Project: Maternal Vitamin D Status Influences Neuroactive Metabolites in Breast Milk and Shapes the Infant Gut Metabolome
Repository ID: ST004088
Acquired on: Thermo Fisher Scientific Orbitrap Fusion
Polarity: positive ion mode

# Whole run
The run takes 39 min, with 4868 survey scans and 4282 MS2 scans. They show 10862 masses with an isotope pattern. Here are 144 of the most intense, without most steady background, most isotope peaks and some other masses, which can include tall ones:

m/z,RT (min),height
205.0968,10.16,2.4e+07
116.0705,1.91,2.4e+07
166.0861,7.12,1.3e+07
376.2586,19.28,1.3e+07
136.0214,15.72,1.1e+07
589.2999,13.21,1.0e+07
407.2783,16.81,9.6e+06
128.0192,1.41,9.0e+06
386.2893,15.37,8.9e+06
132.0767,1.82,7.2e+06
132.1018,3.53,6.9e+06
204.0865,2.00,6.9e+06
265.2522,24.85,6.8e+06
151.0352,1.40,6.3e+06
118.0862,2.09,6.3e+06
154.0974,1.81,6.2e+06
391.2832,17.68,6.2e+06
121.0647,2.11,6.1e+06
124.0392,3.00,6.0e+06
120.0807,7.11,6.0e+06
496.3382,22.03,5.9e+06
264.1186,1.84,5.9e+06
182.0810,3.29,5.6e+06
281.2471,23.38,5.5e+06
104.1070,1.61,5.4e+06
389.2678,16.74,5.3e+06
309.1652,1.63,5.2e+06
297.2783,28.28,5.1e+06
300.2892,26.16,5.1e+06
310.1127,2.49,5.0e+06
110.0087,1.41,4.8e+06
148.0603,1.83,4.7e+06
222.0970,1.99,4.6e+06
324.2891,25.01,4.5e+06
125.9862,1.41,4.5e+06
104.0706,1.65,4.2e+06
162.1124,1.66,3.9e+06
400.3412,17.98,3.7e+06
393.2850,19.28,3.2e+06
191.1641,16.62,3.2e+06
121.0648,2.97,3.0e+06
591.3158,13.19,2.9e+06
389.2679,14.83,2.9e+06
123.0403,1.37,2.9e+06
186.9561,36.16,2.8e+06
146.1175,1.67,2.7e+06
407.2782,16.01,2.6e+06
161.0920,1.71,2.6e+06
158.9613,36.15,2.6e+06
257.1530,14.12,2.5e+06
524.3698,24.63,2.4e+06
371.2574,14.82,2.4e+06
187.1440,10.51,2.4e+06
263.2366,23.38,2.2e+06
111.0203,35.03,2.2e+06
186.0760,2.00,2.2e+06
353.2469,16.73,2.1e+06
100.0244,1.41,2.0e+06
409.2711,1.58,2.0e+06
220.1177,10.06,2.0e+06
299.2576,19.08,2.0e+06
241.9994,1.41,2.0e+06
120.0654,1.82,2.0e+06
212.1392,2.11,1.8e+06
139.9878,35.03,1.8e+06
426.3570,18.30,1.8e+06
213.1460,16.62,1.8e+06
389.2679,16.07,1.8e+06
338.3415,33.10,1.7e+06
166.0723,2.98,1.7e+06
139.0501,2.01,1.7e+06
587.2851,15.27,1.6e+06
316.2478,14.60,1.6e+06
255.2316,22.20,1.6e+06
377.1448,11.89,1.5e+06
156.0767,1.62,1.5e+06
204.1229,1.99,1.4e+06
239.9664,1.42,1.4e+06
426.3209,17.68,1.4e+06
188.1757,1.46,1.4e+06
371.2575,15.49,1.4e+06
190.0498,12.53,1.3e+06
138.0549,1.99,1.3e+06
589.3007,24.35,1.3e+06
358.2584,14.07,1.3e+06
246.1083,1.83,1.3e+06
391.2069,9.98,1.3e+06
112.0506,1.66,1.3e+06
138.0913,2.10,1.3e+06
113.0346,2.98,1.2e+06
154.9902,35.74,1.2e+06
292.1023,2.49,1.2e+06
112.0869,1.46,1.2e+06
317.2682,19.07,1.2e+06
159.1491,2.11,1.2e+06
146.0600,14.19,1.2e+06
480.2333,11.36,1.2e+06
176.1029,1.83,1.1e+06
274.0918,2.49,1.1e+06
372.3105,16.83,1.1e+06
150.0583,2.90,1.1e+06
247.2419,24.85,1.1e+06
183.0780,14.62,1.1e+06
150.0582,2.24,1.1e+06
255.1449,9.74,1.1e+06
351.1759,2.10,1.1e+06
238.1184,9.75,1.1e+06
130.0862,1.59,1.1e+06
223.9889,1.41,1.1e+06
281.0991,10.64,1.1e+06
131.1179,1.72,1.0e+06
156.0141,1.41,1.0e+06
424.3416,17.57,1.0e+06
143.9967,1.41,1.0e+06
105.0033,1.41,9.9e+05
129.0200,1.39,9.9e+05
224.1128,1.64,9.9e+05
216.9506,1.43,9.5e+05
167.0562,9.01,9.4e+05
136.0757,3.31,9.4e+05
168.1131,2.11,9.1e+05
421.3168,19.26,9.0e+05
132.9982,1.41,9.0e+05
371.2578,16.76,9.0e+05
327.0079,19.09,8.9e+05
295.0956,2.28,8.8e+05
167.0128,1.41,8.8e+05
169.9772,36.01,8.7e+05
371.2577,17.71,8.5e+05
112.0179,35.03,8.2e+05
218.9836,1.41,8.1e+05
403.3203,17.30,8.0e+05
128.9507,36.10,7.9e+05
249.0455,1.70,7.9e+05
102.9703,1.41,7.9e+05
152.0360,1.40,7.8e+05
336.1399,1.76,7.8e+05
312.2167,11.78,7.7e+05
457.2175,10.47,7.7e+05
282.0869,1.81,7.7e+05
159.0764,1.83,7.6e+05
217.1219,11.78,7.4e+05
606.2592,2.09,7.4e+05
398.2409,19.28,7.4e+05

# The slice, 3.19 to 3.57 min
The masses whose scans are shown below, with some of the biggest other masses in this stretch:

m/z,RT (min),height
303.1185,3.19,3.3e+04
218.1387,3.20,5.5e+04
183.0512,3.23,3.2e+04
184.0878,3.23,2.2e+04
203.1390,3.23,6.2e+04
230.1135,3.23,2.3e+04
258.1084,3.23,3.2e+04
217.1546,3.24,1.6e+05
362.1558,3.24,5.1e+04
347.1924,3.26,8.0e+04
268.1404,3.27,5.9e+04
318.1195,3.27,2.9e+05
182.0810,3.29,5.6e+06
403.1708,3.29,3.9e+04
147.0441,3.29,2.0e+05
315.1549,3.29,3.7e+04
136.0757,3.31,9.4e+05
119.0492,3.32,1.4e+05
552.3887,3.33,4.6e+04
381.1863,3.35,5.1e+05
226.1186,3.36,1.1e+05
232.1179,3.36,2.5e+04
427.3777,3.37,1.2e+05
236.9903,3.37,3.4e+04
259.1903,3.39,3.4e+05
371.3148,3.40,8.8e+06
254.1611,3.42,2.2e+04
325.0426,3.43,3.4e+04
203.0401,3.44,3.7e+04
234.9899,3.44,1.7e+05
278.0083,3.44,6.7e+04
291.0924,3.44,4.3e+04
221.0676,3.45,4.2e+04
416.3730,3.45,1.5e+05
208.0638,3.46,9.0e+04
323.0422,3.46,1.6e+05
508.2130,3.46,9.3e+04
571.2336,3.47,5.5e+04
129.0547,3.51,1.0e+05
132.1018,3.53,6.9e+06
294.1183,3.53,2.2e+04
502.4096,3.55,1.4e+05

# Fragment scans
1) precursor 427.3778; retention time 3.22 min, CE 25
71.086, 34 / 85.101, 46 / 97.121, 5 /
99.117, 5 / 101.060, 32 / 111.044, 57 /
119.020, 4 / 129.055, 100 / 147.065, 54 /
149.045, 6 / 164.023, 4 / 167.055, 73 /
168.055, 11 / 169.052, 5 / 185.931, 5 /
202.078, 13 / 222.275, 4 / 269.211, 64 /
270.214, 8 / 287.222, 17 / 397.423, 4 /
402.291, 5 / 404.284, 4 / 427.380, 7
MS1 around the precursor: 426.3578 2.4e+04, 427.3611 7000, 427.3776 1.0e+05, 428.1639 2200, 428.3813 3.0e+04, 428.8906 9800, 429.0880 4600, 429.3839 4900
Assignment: C26H51O4+; most likely C26H50O4 as [M+H]+. No structure assigned.
Possible structures for C26H50O4 [M+H]+ (probability):
  0.21 bis(8-methylnonyl) hexanedioate, CC(C)CCCCCCCOC(=O)CCCCC(=O)OCCCCCCCC(C)C
  0.05 didecyl hexanedioate, CCCCCCCCCCOC(=O)CCCCC(=O)OCCCCCCCCCC
  0.04 CC(C)CCCC(C)CCOC(=O)CCCCC(=O)OCCC(C)CCCC(C)C (in silico)
  0.04 bis(5-methyl-2-propan-2-ylhexyl) hexanedioate, CC(C)CCC(COC(=O)CCCCC(=O)OCC(CCC(C)C)C(C)C)C(C)C
  0.04 bis(2-ethyloctyl) hexanedioate, CCCCCCC(CC)COC(=O)CCCCC(=O)OCC(CC)CCCCCC
  0.62 something else

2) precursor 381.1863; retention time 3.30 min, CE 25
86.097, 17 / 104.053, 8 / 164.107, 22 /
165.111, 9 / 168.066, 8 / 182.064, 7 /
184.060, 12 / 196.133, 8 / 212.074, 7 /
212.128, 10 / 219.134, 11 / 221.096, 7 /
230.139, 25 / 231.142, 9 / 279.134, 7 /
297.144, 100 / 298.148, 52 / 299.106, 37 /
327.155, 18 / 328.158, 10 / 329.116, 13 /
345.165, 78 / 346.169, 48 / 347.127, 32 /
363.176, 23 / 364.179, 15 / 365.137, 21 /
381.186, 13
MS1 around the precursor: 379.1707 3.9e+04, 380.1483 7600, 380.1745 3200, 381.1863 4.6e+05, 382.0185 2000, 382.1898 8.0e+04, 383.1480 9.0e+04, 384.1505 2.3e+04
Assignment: C15H29N2O9+; most likely C15H28N2O9 as [M+H]+. No structure assigned. Likely class: Carboxylic acids and derivatives.

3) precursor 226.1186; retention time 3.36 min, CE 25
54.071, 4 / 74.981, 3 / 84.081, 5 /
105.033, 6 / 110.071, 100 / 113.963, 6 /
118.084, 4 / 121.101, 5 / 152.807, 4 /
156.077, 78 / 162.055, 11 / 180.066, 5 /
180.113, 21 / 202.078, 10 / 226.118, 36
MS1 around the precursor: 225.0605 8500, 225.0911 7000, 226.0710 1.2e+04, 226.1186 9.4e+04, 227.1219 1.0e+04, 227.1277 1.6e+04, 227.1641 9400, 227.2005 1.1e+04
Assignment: C10H16N3O3+; most likely C10H15N3O3 as [M+H]+. No structure assigned.

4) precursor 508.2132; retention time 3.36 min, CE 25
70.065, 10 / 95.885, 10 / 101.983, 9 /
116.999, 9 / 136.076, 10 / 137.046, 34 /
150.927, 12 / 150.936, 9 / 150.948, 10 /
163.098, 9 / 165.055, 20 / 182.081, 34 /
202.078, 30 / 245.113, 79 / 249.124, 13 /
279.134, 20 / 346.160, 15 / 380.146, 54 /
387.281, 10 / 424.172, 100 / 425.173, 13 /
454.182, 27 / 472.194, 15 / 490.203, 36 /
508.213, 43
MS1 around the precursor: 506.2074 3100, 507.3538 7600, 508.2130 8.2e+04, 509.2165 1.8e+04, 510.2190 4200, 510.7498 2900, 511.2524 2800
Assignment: Mass differences fit H2O to 490.203, 2 H2O to 472.194, 3 H2O to 454.182, C6H10O5 to 346.160. Small ions: 137.046 C5H5N4O+, 136.076 C8H10NO+, 70.065 C4H8N+.

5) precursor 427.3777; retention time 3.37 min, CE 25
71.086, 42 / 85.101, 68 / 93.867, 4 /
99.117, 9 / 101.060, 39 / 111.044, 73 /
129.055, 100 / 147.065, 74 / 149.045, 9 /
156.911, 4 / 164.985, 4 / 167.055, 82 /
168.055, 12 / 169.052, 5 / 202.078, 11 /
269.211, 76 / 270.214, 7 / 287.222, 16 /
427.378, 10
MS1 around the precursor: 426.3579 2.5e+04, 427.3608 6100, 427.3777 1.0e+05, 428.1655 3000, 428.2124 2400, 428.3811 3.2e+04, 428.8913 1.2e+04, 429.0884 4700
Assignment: Assigned product ions: 269.211 C16H29O3+, 147.065 C6H11O4+, 129.055 C6H9O3+, 111.044 C6H7O2+. C26H51O4+; most likely C26H50O4 as [M+H]+. No structure assigned.
Possible structures for C26H50O4 [M+H]+ (probability):
  0.21 bis(8-methylnonyl) hexanedioate, CC(C)CCCCCCCOC(=O)CCCCC(=O)OCCCCCCCC(C)C
  0.05 didecyl hexanedioate, CCCCCCCCCCOC(=O)CCCCC(=O)OCCCCCCCCCC
  0.04 CC(C)CCCC(C)CCOC(=O)CCCCC(=O)OCCC(C)CCCC(C)C (in silico)
  0.04 bis(5-methyl-2-propan-2-ylhexyl) hexanedioate, CC(C)CCC(COC(=O)CCCCC(=O)OCC(CCC(C)C)C(C)C)C(C)C
  0.04 bis(2-ethyloctyl) hexanedioate, CCCCCCC(CC)COC(=O)CCCCC(=O)OCC(CC)CCCCCC
  0.62 something else

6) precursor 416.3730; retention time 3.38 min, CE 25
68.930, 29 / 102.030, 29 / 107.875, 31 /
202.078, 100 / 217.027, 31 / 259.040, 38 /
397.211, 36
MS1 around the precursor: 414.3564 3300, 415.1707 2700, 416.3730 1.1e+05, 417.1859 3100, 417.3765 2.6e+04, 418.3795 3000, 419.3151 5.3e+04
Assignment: Ion formula probably C24H50NO4+.

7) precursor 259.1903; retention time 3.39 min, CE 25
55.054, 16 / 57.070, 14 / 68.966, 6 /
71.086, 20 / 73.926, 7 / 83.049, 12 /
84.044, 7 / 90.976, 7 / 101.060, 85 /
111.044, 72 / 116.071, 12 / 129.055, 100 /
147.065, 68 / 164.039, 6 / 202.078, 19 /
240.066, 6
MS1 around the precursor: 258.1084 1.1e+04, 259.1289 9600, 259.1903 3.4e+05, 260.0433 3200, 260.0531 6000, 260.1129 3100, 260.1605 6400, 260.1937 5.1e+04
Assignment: [M+H]+ of C14H26O4; probably Mono(2-ethylhexyl) adipate, CCCCC(CC)COC(=O)CCCCC(=O)O or a near isomer. Likely class: Fatty Acyls.
Possible structures for C14H26O4 [M+H]+ (probability):
  0.20 Mono(2-ethylhexyl) adipate, CCCCC(CC)COC(=O)CCCCC(=O)O
  0.04 Diisobutyl adipate, CC(C)COC(=O)CCCCC(=O)OCC(C)C
  0.76 something else

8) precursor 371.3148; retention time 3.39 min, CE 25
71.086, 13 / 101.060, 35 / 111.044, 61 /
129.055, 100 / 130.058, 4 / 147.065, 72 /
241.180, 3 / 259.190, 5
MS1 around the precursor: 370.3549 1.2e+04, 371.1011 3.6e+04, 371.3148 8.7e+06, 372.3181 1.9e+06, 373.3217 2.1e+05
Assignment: Assigned ions: 147.065 C6H11O4+, 129.055 C6H9O3+, 111.044 C6H7O2+. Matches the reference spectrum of Di(2-ethylhexyl) adipate. Formula C22H42O4, ion [M+H]+, structure CCCCC(CC)COC(=O)CCCCC(=O)OCC(CC)CCCC.

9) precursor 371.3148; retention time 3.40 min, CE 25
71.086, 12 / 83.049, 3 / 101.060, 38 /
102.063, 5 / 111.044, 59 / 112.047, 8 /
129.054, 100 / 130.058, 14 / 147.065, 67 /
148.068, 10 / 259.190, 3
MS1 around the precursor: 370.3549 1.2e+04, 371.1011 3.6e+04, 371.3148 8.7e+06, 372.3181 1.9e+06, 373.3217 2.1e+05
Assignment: Level 2: Di(2-ethylhexyl) adipate | C22H42O4 | [M+H]+ | CCCCC(CC)COC(=O)CCCCC(=O)OCC(CC)CCCC

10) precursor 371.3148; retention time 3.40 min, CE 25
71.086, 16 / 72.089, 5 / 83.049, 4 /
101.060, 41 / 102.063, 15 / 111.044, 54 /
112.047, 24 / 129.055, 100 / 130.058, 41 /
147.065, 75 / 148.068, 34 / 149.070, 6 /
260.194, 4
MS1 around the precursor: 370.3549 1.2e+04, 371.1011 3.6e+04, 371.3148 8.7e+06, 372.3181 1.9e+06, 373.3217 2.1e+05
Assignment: [M+H]+ of C22H42O4; best candidate, uncertain: Di(2-ethylhexyl) adipate, CCCCC(CC)COC(=O)CCCCC(=O)OCC(CC)CCCC.
Possible structures for C22H42O4 [M+H]+ (probability):
  0.69 Di(2-ethylhexyl) adipate, CCCCC(CC)COC(=O)CCCCC(=O)OCC(CC)CCCC
  0.31 something else

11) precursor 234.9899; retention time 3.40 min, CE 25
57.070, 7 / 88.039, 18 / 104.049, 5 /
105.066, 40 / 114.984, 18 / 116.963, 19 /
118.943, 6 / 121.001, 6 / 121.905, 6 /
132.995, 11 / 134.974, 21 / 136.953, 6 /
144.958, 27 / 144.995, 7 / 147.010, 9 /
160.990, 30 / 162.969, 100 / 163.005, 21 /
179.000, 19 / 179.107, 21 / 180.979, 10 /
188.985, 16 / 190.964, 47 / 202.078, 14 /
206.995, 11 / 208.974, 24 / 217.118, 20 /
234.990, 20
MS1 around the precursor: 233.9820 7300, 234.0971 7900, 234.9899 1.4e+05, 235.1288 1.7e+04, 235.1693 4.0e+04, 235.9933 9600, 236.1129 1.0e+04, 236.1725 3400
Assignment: Mass differences fit CO to 206.995, CH2O2 to 188.985, C2H2O3 to 160.990.

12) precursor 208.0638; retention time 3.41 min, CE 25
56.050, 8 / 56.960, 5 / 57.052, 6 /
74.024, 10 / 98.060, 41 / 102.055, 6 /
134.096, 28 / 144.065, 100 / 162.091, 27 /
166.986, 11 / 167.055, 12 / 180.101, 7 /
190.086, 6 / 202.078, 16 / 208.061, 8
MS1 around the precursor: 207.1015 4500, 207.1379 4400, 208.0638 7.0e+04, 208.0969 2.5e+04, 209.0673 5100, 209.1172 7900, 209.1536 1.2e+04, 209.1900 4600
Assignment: Ion formula probably C7H14NO4S+.
Possible structures for C7H13NO4S [M+H]+ (probability):
  0.29 N-Acetylmethionine sulfoxide, CC(=O)NC(CCS(C)=O)C(=O)O
  0.71 something else

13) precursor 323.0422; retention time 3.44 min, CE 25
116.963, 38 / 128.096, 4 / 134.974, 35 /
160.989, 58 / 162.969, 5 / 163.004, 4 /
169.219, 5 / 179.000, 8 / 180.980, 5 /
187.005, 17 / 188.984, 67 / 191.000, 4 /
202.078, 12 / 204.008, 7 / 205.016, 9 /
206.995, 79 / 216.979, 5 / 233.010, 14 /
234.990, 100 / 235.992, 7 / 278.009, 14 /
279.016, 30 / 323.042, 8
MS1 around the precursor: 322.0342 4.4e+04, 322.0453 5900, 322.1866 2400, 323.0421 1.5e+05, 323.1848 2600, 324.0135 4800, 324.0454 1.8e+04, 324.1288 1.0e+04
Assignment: Candidate ion formulas, none certain: C13H12N2O6P+, score 0.25. Mass differences fit C6H10O5 to 160.989.

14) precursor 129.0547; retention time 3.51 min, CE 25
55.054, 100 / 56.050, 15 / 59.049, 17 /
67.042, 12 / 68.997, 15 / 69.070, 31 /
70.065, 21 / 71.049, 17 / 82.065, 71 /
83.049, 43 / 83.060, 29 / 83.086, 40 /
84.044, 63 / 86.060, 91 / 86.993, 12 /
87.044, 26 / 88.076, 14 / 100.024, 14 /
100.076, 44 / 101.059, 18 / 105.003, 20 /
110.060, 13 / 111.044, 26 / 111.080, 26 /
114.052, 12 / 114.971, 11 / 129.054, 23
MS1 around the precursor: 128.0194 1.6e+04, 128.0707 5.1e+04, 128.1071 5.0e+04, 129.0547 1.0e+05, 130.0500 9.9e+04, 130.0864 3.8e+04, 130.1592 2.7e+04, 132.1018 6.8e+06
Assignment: Mass differences fit H2O to 111.044, C2H2O to 87.044, CH2O2 to 83.049, C2H2O3 to 55.054. Small ions: 84.044 C4H6NO+, 83.060 C4H7N2+, 83.049 C5H7O+, 69.070 C5H9+, 55.054 C4H7+.

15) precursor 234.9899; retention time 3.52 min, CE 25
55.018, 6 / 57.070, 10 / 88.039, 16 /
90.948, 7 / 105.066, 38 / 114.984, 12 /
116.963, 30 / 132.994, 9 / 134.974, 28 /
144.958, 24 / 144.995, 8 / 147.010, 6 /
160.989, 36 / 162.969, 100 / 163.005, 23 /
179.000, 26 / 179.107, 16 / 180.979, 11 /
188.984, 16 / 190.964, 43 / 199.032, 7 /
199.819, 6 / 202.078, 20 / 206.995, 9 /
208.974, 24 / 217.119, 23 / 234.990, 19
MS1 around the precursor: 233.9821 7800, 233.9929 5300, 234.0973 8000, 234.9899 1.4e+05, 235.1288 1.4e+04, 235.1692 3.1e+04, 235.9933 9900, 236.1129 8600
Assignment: Mass differences fit CH2O2 to 188.984, C2H2O3 to 160.989. Small ions: 55.018 C3H3O+.

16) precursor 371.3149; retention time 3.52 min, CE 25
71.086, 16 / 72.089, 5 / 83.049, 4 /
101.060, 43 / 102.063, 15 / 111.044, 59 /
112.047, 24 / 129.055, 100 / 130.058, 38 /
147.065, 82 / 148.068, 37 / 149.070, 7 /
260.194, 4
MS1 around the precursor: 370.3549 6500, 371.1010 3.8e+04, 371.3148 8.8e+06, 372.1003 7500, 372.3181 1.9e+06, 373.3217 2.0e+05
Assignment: [M+H]+ of C22H42O4; best candidate, uncertain: Di(2-ethylhexyl) adipate, CCCCC(CC)COC(=O)CCCCC(=O)OCC(CC)CCCC.
Possible structures for C22H42O4 [M+H]+ (probability):
  0.69 Di(2-ethylhexyl) adipate, CCCCC(CC)COC(=O)CCCCC(=O)OCC(CC)CCCC
  0.31 something else

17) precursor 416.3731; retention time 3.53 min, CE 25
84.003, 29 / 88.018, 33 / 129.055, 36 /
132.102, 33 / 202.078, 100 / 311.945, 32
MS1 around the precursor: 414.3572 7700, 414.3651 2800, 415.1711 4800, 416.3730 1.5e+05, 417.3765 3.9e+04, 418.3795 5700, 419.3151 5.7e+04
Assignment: Ion formula probably C24H50NO4+.

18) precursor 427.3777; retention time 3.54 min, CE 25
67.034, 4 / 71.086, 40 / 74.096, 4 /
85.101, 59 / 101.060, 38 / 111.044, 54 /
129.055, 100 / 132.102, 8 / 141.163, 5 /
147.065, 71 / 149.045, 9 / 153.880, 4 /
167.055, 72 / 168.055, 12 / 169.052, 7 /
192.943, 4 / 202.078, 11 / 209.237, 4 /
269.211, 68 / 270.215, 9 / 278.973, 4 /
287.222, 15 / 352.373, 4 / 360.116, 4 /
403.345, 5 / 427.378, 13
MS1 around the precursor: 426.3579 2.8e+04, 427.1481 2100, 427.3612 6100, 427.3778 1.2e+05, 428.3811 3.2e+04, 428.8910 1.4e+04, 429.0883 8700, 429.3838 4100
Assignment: Fragments: 269.211 C16H29O3+, 147.065 C6H11O4+, 129.055 C6H9O3+, 111.044 C6H7O2+, 85.101 C6H13+, 71.086 C5H11+. C26H51O4+; most likely C26H50O4 as [M+H]+. No structure assigned. Likely class: Fatty Acyls.
Possible structures for C26H50O4 [M+H]+ (probability):
  0.21 bis(8-methylnonyl) hexanedioate, CC(C)CCCCCCCOC(=O)CCCCC(=O)OCCCCCCCC(C)C
  0.05 didecyl hexanedioate, CCCCCCCCCCOC(=O)CCCCC(=O)OCCCCCCCCCC
  0.04 CC(C)CCCC(C)CCOC(=O)CCCCC(=O)OCCC(C)CCCC(C)C (in silico)
  0.04 bis(5-methyl-2-propan-2-ylhexyl) hexanedioate, CC(C)CCC(COC(=O)CCCCC(=O)OCC(CCC(C)C)C(C)C)C(C)C
  0.04 bis(2-ethyloctyl) hexanedioate, CCCCCCC(CC)COC(=O)CCCCC(=O)OCC(CC)CCCCCC
  0.62 something else

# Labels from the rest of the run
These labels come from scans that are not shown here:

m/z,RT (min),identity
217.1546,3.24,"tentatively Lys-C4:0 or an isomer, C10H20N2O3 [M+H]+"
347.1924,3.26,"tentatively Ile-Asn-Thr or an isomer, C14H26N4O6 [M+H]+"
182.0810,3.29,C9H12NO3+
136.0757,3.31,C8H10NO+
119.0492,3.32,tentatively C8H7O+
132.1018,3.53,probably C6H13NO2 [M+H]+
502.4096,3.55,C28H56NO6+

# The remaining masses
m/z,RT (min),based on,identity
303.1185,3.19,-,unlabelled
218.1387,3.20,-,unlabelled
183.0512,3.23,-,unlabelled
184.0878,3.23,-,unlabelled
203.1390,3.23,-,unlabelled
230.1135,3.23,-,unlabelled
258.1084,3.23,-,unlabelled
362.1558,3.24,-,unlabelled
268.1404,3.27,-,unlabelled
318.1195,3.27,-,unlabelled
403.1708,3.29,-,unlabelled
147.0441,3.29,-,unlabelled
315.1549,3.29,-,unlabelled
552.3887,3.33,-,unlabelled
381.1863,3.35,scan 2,probably C15H28N2O9 [M+H]+
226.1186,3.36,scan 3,probably C10H15N3O3 [M+H]+
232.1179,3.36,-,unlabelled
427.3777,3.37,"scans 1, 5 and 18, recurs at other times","probably C26H50O4 [M+H]+ (perhaps background, or a peak's tail)"
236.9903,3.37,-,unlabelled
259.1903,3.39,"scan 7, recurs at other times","likely Mono(2-ethylhexyl) adipate or an isomer, C14H26O4 [M+H]+, usually a lab contaminant (perhaps background, or a peak's tail)"
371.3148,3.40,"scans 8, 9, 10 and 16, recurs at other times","putatively Di(2-ethylhexyl) adipate, C22H42O4 [M+H]+, usually a lab contaminant (perhaps background, or a peak's tail)"
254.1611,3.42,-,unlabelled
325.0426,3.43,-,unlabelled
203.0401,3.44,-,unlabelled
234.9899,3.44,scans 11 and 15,unlabelled
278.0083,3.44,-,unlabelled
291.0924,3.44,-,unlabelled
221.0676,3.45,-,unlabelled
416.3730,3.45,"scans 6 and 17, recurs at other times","tentatively C24H50NO4+ (perhaps background, or a peak's tail)"
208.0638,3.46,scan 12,tentatively C7H14NO4S+
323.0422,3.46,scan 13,unlabelled
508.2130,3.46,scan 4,unlabelled
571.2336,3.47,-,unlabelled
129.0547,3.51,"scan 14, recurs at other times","unlabelled (perhaps background, or a peak's tail)"
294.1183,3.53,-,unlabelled